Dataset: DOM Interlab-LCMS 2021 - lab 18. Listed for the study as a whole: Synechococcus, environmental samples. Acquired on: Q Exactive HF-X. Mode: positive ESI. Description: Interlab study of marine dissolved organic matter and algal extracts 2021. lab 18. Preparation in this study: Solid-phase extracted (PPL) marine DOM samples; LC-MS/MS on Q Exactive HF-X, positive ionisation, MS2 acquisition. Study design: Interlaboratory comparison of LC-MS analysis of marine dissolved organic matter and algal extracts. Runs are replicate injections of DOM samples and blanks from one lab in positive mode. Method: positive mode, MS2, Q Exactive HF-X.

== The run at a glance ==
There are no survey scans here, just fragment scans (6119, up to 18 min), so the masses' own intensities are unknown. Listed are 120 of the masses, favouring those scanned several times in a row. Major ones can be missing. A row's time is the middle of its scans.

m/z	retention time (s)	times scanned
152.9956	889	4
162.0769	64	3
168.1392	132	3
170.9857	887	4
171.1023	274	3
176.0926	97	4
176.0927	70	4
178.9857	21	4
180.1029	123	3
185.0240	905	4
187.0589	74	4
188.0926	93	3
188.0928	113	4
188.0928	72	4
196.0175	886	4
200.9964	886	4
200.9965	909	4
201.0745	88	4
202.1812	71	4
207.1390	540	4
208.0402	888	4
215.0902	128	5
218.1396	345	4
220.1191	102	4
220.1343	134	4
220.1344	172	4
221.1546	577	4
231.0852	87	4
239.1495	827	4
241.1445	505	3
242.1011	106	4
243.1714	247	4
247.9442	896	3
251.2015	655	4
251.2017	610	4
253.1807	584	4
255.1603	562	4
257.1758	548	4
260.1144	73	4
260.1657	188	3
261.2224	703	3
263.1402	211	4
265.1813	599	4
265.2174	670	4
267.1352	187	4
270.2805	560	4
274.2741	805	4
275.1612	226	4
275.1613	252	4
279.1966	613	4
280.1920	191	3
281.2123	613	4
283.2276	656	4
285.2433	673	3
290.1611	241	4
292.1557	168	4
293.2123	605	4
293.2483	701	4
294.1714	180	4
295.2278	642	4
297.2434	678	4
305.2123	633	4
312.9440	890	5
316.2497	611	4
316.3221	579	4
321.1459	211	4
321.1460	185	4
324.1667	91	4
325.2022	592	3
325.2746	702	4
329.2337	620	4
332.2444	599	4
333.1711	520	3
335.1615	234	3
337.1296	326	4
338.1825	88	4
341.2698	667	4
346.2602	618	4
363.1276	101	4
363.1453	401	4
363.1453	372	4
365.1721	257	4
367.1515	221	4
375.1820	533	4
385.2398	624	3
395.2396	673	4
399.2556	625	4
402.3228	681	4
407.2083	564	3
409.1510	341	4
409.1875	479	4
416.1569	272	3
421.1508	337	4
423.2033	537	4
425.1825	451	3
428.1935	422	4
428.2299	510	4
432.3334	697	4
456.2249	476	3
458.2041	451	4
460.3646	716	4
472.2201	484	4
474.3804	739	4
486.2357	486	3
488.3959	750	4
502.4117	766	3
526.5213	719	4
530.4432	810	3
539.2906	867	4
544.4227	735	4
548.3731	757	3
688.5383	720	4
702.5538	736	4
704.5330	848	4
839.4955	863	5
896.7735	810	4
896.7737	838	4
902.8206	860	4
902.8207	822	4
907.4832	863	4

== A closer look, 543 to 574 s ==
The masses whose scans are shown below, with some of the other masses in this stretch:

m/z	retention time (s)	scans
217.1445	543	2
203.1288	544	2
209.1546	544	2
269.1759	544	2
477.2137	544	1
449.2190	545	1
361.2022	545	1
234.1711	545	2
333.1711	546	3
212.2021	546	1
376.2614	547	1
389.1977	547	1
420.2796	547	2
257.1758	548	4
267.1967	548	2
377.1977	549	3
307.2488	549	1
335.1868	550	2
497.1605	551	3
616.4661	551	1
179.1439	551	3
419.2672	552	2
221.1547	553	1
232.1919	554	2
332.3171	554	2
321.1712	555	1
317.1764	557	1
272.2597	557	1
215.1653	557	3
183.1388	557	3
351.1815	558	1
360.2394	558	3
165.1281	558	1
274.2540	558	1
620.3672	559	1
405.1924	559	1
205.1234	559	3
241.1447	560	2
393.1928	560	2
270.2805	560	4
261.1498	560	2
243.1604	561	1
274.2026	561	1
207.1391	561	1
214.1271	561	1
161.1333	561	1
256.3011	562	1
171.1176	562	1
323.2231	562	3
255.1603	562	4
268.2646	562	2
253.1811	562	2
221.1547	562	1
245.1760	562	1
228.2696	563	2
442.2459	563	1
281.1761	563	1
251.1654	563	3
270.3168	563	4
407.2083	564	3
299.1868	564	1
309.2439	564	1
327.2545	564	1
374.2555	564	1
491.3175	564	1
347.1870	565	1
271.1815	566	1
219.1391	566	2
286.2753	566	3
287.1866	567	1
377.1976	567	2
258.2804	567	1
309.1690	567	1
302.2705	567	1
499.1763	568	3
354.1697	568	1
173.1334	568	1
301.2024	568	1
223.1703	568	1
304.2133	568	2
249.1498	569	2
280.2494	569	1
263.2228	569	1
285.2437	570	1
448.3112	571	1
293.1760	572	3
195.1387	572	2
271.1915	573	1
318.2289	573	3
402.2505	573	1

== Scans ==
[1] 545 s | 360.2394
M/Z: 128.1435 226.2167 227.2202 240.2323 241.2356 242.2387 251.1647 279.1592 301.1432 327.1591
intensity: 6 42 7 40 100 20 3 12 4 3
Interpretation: The ion is C18H34NO6+.

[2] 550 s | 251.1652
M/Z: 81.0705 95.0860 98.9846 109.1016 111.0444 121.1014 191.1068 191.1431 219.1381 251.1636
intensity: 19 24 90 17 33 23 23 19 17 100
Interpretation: The ion is C15H23O3+.
Peak assignments: 251.1636 = C15H23O3+ precursor | 219.1381 = C14H19O2+ loss of CH4O | 191.1431 = C13H19O+ loss of C2H4O2 | 191.1068 = C12H15O2+ loss of C3H8O | 121.1014 = C9H13+ | 111.0444 = C6H7O2+ | 109.1016 = C8H13+ | 95.0860 = C7H11+ | 81.0705 = C6H9+

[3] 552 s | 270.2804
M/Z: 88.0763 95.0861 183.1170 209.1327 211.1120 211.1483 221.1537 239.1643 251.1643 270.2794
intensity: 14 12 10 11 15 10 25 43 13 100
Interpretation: Best ion formula, uncertain: C17H36NO+. This scan alone may not settle the call.

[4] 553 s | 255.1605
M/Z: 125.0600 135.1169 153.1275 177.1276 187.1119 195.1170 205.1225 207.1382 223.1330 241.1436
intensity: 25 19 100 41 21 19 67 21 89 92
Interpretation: The ion is C14H23O4+.
Peak assignments: 241.1436 = C13H21O4+ loss of CH2 | 223.1330 = C13H19O3+ loss of CH4O | 207.1382 = C13H19O2+ loss of CH4O2 | 205.1225 = C13H17O2+ | 187.1119 = C13H15O+ | 177.1276 = C12H17O+ loss of C2H6O3 | 153.1275 = C10H17O+ | 135.1169 = C10H15+ | 125.0600 = C7H9O2+

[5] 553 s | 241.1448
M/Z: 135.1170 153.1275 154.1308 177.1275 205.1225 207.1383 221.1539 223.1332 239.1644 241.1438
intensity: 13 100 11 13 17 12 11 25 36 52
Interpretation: Ion C13H21O4+, likely [M+H]+ of C13H20O4; structure open.
Peak assignments: 241.1438 = C13H21O4+ precursor | 223.1332 = C13H19O3+ loss of H2O | 205.1225 = C13H17O2+ loss of 2 H2O | 177.1275 = C12H17O+ loss of CH2O2 + H2O | 153.1275 = C10H17O+ loss of C3H4O3 | 135.1170 = C10H15+

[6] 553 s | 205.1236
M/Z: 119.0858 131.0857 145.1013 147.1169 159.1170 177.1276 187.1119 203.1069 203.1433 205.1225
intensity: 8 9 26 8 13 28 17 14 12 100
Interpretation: Appears at about the same time as scan 5, and together they fit one molecule, C13H20O4, as [M+H]+ there and [M+H-2H2O]+ here. That would make the ion C13H17O2+.
Peak assignments: 205.1225 = C13H17O2+ precursor | 187.1119 = C13H15O+ loss of H2O | 177.1276 = C12H17O+ loss of CO | 159.1170 = C12H15+ loss of CH2O2 | 147.1169 = C11H15+ loss of C2H2O2 | 145.1013 = C11H13+ loss of C2H4O2 | 131.0857 = C10H11+ loss of C3H6O2 | 119.0858 = C9H11+ loss of C4H6O2

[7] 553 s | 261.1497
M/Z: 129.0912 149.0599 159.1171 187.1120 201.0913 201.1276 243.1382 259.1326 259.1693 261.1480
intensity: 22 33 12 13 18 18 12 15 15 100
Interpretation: The ion is C16H21O3+.
Peak assignments: 261.1480 = C16H21O3+ precursor | 243.1382 = C16H19O2+ loss of H2O | 201.1276 = C14H17O+ loss of C2H4O2 | 201.0913 = C13H13O2+ loss of C3H8O | 187.1120 = C13H15O+ loss of C3H6O2 | 159.1171 = C12H15+ | 149.0599 = C9H9O2+ | 129.0912 = C7H13O2+

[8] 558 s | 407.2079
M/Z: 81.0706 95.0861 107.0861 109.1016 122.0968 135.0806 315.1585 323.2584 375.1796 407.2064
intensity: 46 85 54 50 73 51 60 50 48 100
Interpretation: Ion C22H31O7+, likely [M+H]+ of C22H30O7; structure open.
Peak assignments: 407.2064 = C22H31O7+ precursor | 375.1796 = C21H27O6+ loss of CH4O | 315.1585 = C19H23O4+ loss of C3H8O3 | 135.0806 = C9H11O+ | 109.1016 = C8H13+ | 107.0861 = C8H11+ | 95.0861 = C7H11+ | 81.0706 = C6H9+

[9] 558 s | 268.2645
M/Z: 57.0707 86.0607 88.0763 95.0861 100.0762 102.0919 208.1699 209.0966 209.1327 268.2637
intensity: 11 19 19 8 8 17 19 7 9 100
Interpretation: The ion is C17H34NO+.
Peak assignments: 268.2637 = C17H34NO+ precursor | 95.0861 = C7H11+ | 57.0707 = C4H9+

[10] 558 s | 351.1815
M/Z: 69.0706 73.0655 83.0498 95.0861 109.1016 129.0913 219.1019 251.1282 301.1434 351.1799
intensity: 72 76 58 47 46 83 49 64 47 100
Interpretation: Ion C19H27O6+, likely [M+H]+ of C19H26O6; structure open.
Peak assignments: 351.1799 = C19H27O6+ precursor | 301.1434 = C18H21O4+ | 251.1282 = C14H19O4+ | 219.1019 = C13H15O3+ | 129.0913 = C7H13O2+ | 109.1016 = C8H13+ | 95.0861 = C7H11+ | 83.0498 = C5H7O+ | 73.0655 = C4H9O+ | 69.0706 = C5H9+

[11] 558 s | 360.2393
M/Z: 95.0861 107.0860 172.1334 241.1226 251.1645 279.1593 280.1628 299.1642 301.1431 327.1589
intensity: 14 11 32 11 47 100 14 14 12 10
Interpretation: Best ion formula, uncertain: C18H34NO6+.
Peak assignments: 279.1593 = C16H23O4+ | 251.1645 = C15H23O3+ | 172.1334 = C9H18NO2+ | 107.0860 = C8H11+ | 95.0861 = C7H11+

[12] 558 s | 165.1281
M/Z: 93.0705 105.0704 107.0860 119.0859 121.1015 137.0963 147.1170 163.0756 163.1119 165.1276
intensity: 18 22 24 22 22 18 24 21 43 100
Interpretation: The ion is C11H17O+.
Peak assignments: 165.1276 = C11H17O+ precursor | 147.1170 = C11H15+ loss of H2O | 137.0963 = C9H13O+ loss of C2H4 | 121.1015 = C9H13+ loss of C2H4O | 119.0859 = C9H11+ loss of C2H6O | 107.0860 = C8H11+ loss of C3H6O | 105.0704 = C8H9+ loss of C3H8O | 93.0705 = C7H9+ loss of C4H8O

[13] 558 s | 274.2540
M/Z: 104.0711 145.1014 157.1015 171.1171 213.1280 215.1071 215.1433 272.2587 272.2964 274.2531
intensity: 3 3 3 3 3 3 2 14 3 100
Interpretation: Small ions: 145.1014 C11H13+. Formula: undetermined. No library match.

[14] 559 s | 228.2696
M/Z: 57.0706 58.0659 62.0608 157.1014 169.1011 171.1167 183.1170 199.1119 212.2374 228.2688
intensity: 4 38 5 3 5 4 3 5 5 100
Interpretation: The ion is C15H34N+.
Peak assignments: 228.2688 = C15H34N+ precursor | 212.2374 = C14H30N+ loss of CH4 | 57.0706 = C4H9+

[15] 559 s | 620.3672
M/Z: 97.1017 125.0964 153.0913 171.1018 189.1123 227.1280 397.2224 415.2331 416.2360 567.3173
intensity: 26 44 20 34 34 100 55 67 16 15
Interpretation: Best ion formula, uncertain: C30H54NO12+.
Peak assignments: 567.3173 = C30H47O10+ loss of 2 H2O + NH3 | 415.2331 = C21H35O8+ | 397.2224 = C21H33O7+ | 227.1280 = C12H19O4+ | 189.1123 = C9H17O4+ | 171.1018 = C9H15O3+ | 153.0913 = C9H13O2+ | 125.0964 = C8H13O+ | 97.1017 = C7H13+

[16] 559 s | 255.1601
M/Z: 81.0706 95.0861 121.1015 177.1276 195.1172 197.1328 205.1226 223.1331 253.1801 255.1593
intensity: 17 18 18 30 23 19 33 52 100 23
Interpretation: Ion C14H23O4+, likely [M+H]+ of C14H22O4; structure open.
Peak assignments: 255.1593 = C14H23O4+ precursor | 223.1331 = C13H19O3+ loss of CH4O | 205.1226 = C13H17O2+ | 177.1276 = C12H17O+ loss of C2H6O3 | 121.1015 = C9H13+ | 95.0861 = C7H11+ | 81.0706 = C6H9+

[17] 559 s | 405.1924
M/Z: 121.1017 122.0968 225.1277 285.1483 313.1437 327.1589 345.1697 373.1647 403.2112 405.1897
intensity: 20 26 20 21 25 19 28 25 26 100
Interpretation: Ion C22H29O7+, likely [M+H]+ of C22H28O7; structure open.
Candidates for C22H28O7 [M+H]+, with the chance of each: COC(=O)C1CC(OC)C(=O)C2C1(C)CCC1C(=O)OC(c3ccoc3)CC12C 8% | COC(=O)C1C2C3(C=CC(OC)C2(C)C(=O)O3)C2CCC3(OC)CC12CC31CO1 4% | other 88%
Peak assignments: 405.1897 = C22H29O7+ precursor | 373.1647 = C21H25O6+ loss of CH4O | 345.1697 = C20H25O5+ loss of C2H4O2 | 327.1589 = C20H23O4+ loss of C2H6O3 | 313.1437 = C19H21O4+ loss of C3H8O3 | 285.1483 = C18H21O3+ | 225.1277 = C16H17O+ | 121.1017 = C9H13+

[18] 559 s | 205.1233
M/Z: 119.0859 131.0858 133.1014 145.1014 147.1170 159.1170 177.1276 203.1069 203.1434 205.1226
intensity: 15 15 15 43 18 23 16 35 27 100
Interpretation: Comes out with scan 5, and the two masses fit one molecule, C13H20O4, as [M+H]+ there and [M+H-2H2O]+ here. The ion is then C13H17O2+.
Peak assignments: 205.1226 = C13H17O2+ precursor | 177.1276 = C12H17O+ loss of CO | 159.1170 = C12H15+ loss of CH2O2 | 147.1170 = C11H15+ loss of C2H2O2 | 145.1014 = C11H13+ loss of C2H4O2 | 133.1014 = C10H13+ loss of C3H4O2 | 131.0858 = C10H11+ loss of C3H6O2 | 119.0859 = C9H11+ loss of C4H6O2

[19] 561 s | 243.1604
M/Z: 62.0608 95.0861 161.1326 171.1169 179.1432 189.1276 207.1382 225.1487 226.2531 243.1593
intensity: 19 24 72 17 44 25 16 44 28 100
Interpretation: The ion is C13H23O4+. Class: Fatty Acyls.
Peak assignments: 243.1593 = C13H23O4+ precursor | 225.1487 = C13H21O3+ loss of H2O | 207.1382 = C13H19O2+ loss of 2 H2O | 189.1276 = C13H17O+ loss of 3 H2O | 179.1432 = C12H19O+ loss of CH2O2 + H2O | 171.1169 = C13H15+ | 161.1326 = C12H17+ | 95.0861 = C7H11+

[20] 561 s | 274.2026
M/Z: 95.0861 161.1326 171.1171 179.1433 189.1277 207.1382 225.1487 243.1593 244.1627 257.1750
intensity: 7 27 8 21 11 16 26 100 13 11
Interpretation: The ion is C14H28NO4+.
Peak assignments: 257.1750 = C14H25O4+ loss of NH3 | 243.1593 = C13H23O4+ loss of CH5N | 225.1487 = C13H21O3+ | 207.1382 = C13H19O2+ | 189.1277 = C13H17O+ | 179.1433 = C12H19O+ | 171.1171 = C13H15+ | 161.1326 = C12H17+ | 95.0861 = C7H11+

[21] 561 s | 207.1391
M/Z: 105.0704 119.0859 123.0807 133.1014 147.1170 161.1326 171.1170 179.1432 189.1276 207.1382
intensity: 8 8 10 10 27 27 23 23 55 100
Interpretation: The ion is C13H19O2+.
Peak assignments: 207.1382 = C13H19O2+ precursor | 189.1276 = C13H17O+ loss of H2O | 179.1432 = C12H19O+ loss of CO | 171.1170 = C13H15+ loss of 2 H2O | 161.1326 = C12H17+ loss of CH2O2 | 147.1170 = C11H15+ loss of C2H4O2 | 133.1014 = C10H13+ loss of C3H6O2 | 123.0807 = C8H11O+ loss of C5H8O | 119.0859 = C9H11+ loss of C4H8O2 | 105.0704 = C8H9+

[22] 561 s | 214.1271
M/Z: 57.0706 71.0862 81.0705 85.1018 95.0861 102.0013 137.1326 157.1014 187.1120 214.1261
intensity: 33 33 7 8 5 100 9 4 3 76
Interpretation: Best structure, with high confidence: Octhilinone, CCCCCCCCn1sccc1=O (C11H19NOS, [M+H]+).
Candidates for C11H19NOS [M+H]+, with the chance of each: Octhilinone, CCCCCCCCn1sccc1=O 91% | other 9%
Peak assignments: 214.1261 = C11H20NOS+ precursor | 137.1326 = C10H17+ loss of CH3NOS | 102.0013 = C3H4NOS+ | 95.0861 = C7H11+ | 85.1018 = C6H13+ (piece *CCCCCC) | 81.0705 = C6H9+ | 71.0862 = C5H11+ (piece *CCCCC) | 57.0706 = C4H9+ (piece *CCCC)

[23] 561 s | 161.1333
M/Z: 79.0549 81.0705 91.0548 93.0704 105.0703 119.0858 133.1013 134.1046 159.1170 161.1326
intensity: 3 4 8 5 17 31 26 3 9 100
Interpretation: The ion is C12H17+.
Peak assignments: 161.1326 = C12H17+ precursor | 133.1013 = C10H13+ loss of C2H4 | 119.0858 = C9H11+ loss of C3H6 | 105.0703 = C8H9+ loss of C4H8 | 93.0704 = C7H9+ loss of C5H8 | 91.0548 = C7H7+ loss of C5H10 | 81.0705 = C6H9+ loss of C6H8 | 79.0549 = C6H7+ loss of C6H10

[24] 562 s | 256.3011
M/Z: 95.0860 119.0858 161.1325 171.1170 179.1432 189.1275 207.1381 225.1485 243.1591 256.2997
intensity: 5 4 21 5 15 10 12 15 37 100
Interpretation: Best ion formula, uncertain: C17H38N+. This scan alone may not settle the call. Much of the strong signal is not assigned to this ion.

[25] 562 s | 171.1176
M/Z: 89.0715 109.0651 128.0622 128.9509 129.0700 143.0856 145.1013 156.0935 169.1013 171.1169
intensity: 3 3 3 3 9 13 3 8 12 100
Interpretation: Best ion formula, uncertain: C13H15+.
Peak assignments: 171.1169 = C13H15+ precursor | 156.0935 = C12H12+• | 145.1013 = C11H13+ loss of C2H2 | 143.0856 = C11H11+ loss of C2H4 | 129.0700 = C10H9+ loss of C3H6 | 128.0622 = C10H8+•

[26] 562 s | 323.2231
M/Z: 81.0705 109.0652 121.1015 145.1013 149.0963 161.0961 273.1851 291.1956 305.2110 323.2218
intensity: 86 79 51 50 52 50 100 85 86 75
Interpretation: The ion is C19H31O4+.
Peak assignments: 323.2218 = C19H31O4+ precursor | 305.2110 = C19H29O3+ loss of H2O | 291.1956 = C18H27O3+ loss of CH4O | 273.1851 = C18H25O2+ | 161.0961 = C11H13O+ | 149.0963 = C10H13O+ | 145.1013 = C11H13+ | 121.1015 = C9H13+ | 109.0652 = C7H9O+ | 81.0705 = C6H9+

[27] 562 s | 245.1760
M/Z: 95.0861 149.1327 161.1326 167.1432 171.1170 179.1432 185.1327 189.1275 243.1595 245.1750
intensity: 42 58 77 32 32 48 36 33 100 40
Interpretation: Ion C13H25O4+, likely [M+H]+ of C13H24O4; structure open.
Peak assignments: 245.1750 = C13H25O4+ precursor | 179.1432 = C12H19O+ | 167.1432 = C11H19O+ loss of C2H6O3 | 161.1326 = C12H17+ | 149.1327 = C11H17+ | 95.0861 = C7H11+

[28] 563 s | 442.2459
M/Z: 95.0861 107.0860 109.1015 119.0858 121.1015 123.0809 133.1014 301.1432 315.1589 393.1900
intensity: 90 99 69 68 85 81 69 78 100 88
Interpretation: Ion C22H36NO8+, likely [M+NH4]+ of C22H32O8; structure open.
Peak assignments: 393.1900 = C21H29O7+ | 315.1589 = C19H23O4+ | 133.1014 = C10H13+ | 123.0809 = C8H11O+ | 121.1015 = C9H13+ | 119.0858 = C9H11+ | 109.1015 = C8H13+ | 107.0860 = C8H11+ | 95.0861 = C7H11+

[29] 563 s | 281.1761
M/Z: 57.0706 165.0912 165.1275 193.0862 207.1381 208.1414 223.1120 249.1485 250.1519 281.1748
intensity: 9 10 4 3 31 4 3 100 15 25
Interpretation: The ion is C16H25O4+.
Peak assignments: 281.1748 = C16H25O4+ precursor | 249.1485 = C15H21O3+ loss of CH4O | 207.1381 = C13H19O2+ loss of C3H6O2 | 165.0912 = C10H13O2+ | 57.0706 = C4H9+

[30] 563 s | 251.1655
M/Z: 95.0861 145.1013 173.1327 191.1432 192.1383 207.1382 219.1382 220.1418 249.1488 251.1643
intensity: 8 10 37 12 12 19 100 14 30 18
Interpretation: The ion is C15H23O3+.
Peak assignments: 251.1643 = C15H23O3+ precursor | 219.1382 = C14H19O2+ loss of CH4O | 207.1382 = C13H19O2+ loss of C2H4O | 191.1432 = C13H19O+ loss of C2H4O2 | 173.1327 = C13H17+ loss of C2H6O3 | 145.1013 = C11H13+ | 95.0861 = C7H11+

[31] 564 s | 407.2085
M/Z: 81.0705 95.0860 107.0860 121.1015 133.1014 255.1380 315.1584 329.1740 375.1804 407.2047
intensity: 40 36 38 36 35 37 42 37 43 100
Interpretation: Ion C22H31O7+, likely [M+H]+ of C22H30O7; structure open.
Peak assignments: 407.2047 = C22H31O7+ precursor | 375.1804 = C21H27O6+ loss of CH4O | 329.1740 = C20H25O4+ loss of C2H6O3 | 315.1584 = C19H23O4+ loss of C3H8O3 | 255.1380 = C17H19O2+ | 133.1014 = C10H13+ | 121.1015 = C9H13+ | 107.0860 = C8H11+ | 95.0860 = C7H11+ | 81.0705 = C6H9+

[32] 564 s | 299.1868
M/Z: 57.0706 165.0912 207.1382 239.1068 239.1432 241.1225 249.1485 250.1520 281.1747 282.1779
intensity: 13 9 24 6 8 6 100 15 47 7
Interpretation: Ion C16H27O5+, likely [M+H]+ of C16H26O5; structure open.
Peak assignments: 281.1747 = C16H25O4+ loss of H2O | 249.1485 = C15H21O3+ | 207.1382 = C13H19O2+ loss of C3H8O3 | 165.0912 = C10H13O2+ | 57.0706 = C4H9+

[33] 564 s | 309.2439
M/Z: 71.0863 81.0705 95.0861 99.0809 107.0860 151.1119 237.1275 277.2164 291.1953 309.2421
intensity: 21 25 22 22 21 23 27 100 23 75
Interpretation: Ion C19H33O3+, likely [M+H]+ of C19H32O3; structure open.
Peak assignments: 309.2421 = C19H33O3+ precursor | 277.2164 = C18H29O2+ loss of CH4O | 151.1119 = C10H15O+ | 107.0860 = C8H11+ | 99.0809 = C6H11O+ | 95.0861 = C7H11+ | 81.0705 = C6H9+ | 71.0863 = C5H11+

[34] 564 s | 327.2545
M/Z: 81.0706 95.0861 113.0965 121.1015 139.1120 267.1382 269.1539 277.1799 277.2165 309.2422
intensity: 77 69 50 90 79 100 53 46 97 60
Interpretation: Best ion formula, uncertain: C19H35O4+.
Peak assignments: 309.2422 = C19H33O3+ loss of H2O | 277.2165 = C18H29O2+ | 139.1120 = C9H15O+ | 121.1015 = C9H13+ | 113.0965 = C7H13O+ | 95.0861 = C7H11+ | 81.0706 = C6H9+

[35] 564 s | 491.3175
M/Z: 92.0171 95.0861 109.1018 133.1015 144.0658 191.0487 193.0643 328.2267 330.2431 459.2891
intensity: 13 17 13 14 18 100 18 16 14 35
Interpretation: Losses from the precursor: CH4O to 459.2891. Small ions: 144.0658 C6H10NO3+, 133.1015 C10H13+, 109.1018 C8H13+, 95.0861 C7H11+. Formula candidates: C24H47N2O6S+, score 0.15. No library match.

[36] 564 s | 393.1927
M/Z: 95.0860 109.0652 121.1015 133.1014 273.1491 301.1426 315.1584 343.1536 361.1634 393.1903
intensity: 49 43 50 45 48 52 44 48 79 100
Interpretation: Ion C21H29O7+, likely [M+H]+ of C21H28O7; structure open.
Peak assignments: 393.1903 = C21H29O7+ precursor | 361.1634 = C20H25O6+ loss of CH4O | 343.1536 = C20H23O5+ | 315.1584 = C19H23O4+ loss of C2H6O3 | 301.1426 = C18H21O4+ loss of C3H8O3 | 273.1491 = C17H21O3+ | 133.1014 = C10H13+ | 121.1015 = C9H13+ | 109.0652 = C7H9O+ | 95.0860 = C7H11+

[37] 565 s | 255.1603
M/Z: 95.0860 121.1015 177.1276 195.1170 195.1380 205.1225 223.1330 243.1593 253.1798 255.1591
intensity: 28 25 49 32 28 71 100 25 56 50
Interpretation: The ion is C14H23O4+. May be an in-source fragment.
Peak assignments: 255.1591 = C14H23O4+ precursor | 223.1330 = C13H19O3+ loss of CH4O | 205.1225 = C13H17O2+ | 195.1380 = C12H19O2+ loss of C2H4O2 | 177.1276 = C12H17O+ loss of C2H6O3 | 121.1015 = C9H13+ | 95.0860 = C7H11+

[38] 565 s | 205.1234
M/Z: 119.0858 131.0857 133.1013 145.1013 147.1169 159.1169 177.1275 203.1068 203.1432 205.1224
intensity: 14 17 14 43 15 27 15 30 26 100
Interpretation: This mass peaks at the same time as that of scan 5, and the two masses fit one molecule, C13H20O4, as [M+H]+ there and [M+H-2H2O]+ here. The ion is then C13H17O2+.
Peak assignments: 205.1224 = C13H17O2+ precursor | 177.1275 = C12H17O+ loss of CO | 159.1169 = C12H15+ loss of CH2O2 | 147.1169 = C11H15+ loss of C2H2O2 | 145.1013 = C11H13+ loss of C2H4O2 | 133.1013 = C10H13+ loss of C3H4O2 | 131.0857 = C10H11+ loss of C3H6O2 | 119.0858 = C9H11+ loss of C4H6O2

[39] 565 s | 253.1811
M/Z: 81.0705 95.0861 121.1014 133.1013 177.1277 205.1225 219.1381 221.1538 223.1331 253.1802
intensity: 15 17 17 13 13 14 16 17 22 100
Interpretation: The ion is C15H25O3+.
Peak assignments: 253.1802 = C15H25O3+ precursor | 223.1331 = C13H19O3+ loss of C2H6 | 221.1538 = C14H21O2+ loss of CH4O | 219.1381 = C14H19O2+ | 205.1225 = C13H17O2+ | 177.1277 = C12H17O+ loss of C3H8O2 | 133.1013 = C10H13+ | 121.1014 = C9H13+ | 95.0861 = C7H11+ | 81.0705 = C6H9+

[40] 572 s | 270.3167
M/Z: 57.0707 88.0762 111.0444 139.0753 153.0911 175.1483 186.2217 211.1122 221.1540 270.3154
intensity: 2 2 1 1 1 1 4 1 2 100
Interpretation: The ion is C18H40N+.

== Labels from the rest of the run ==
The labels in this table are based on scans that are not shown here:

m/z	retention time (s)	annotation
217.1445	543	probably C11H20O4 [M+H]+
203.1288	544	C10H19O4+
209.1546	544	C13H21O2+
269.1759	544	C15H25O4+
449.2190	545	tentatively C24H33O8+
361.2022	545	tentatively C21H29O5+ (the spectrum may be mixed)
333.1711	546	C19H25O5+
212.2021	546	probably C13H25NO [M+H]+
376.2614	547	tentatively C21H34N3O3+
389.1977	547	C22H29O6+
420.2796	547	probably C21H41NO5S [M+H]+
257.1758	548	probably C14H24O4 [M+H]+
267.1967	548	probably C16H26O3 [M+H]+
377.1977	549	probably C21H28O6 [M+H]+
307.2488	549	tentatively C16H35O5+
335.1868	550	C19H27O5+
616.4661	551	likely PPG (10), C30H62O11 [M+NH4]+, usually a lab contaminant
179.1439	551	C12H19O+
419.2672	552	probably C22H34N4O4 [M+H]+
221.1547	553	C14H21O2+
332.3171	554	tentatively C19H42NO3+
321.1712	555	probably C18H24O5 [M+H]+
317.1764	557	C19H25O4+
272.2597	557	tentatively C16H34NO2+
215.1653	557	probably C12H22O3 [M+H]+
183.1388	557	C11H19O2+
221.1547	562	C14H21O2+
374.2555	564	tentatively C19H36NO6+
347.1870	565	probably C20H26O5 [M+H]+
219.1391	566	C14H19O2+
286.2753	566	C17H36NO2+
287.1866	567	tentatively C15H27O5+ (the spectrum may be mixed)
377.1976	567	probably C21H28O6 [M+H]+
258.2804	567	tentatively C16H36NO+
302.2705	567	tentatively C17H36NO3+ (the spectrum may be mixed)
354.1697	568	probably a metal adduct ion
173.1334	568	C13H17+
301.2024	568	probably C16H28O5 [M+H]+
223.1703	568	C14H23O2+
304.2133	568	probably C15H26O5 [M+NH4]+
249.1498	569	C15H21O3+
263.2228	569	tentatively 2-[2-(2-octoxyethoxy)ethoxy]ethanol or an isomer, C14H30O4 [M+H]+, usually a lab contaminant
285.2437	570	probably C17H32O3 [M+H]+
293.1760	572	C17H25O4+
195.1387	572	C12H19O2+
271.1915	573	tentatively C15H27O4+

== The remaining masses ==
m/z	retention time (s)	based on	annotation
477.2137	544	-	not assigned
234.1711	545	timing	probably [M+NH4]+ of the molecule that gives 217.1445 (C11H20O4)
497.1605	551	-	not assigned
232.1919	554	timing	probably [M+NH4]+ of the molecule that gives 215.1653 (C12H22O3)
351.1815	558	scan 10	probably C19H26O6 [M+H]+
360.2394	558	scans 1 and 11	probably C18H34NO6+
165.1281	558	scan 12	C11H17O+
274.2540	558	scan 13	not assigned
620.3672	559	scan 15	tentatively C30H54NO12+
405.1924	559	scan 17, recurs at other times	probably C22H28O7 [M+H]+ (perhaps background, or a peak's tail)
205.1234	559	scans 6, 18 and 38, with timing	probably [M+H-2H2O]+ of the molecule that gives 241.1447 (C13H20O4)
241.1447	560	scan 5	probably C13H20O4 [M+H]+
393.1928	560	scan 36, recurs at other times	probably C21H28O7 [M+H]+ (perhaps background, or a peak's tail)
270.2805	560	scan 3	tentatively C17H36NO+
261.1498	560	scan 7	C16H21O3+
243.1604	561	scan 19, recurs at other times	C13H23O4+ (perhaps background, or a peak's tail)
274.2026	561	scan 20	C14H28NO4+
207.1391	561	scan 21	C13H19O2+
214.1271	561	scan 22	Octhilinone, C11H19NOS [M+H]+, usually a lab contaminant
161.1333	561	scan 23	C12H17+
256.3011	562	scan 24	tentatively C17H38N+ (the spectrum may be mixed)
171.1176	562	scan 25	tentatively C13H15+
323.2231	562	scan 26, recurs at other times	C19H31O4+ (perhaps background, or a peak's tail)
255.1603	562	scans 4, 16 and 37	probably C14H22O4 [M+H]+
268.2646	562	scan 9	C17H34NO+
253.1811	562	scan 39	C15H25O3+
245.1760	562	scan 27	probably C13H24O4 [M+H]+
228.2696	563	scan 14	C15H34N+
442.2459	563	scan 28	probably C22H32O8 [M+NH4]+
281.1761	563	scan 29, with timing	probably [M+H-H2O]+ of the molecule that gives 299.1868 (C16H26O5)
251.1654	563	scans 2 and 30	C15H23O3+
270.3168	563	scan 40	probably C18H40N+
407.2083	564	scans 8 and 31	probably C22H30O7 [M+H]+
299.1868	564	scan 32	probably C16H26O5 [M+H]+
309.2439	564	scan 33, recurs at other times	probably C19H32O3 [M+H]+ (perhaps background, or a peak's tail)
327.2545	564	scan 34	tentatively C19H35O4+
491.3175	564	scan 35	not assigned
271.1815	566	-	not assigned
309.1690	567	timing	probably [M+Na]+ of the molecule that gives 304.2133 (C15H26O5)
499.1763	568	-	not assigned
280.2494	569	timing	probably [M+NH4]+ of the molecule that gives 263.2228 (tentatively 2-[2-(2-octoxyethoxy)ethoxy]ethanol or an isomer), usually a lab contaminant
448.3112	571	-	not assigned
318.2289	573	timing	probably [M+NH4]+ of the molecule that gives 301.2024 (C16H28O5)
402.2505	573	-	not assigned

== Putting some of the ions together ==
- At 543 s, 2 masses probably come from one molecule, C11H20O4: 217.1445 [M+H]+ and 234.1711 [M+NH4]+.
- At 557 s, 2 masses probably come from one molecule, C12H22O3: 215.1653 [M+H]+ and 232.1919 [M+NH4]+.
- At 560 s, 2 masses probably come from one molecule, C13H20O4: 241.1447 [M+H]+ and 205.1234 [M+H-2H2O]+.
- At 564 s, 2 masses probably come from one molecule, C16H26O5: 299.1868 [M+H]+ and 281.1761 [M+H-H2O]+.
- At 568 s, 2 masses probably come from one molecule, C16H28O5: 301.2024 [M+H]+ and 318.2289 [M+NH4]+.
- At 568 s, 2 masses probably come from one molecule, C15H26O5: 304.2133 [M+NH4]+ and 309.1690 [M+Na]+.
- At 569 s, 2 masses probably come from one molecule, tentatively 2-[2-(2-octoxyethoxy)ethoxy]ethanol or an isomer (C14H30O4), usually a lab contaminant: 263.2228 [M+H]+ and 280.2494 [M+NH4]+.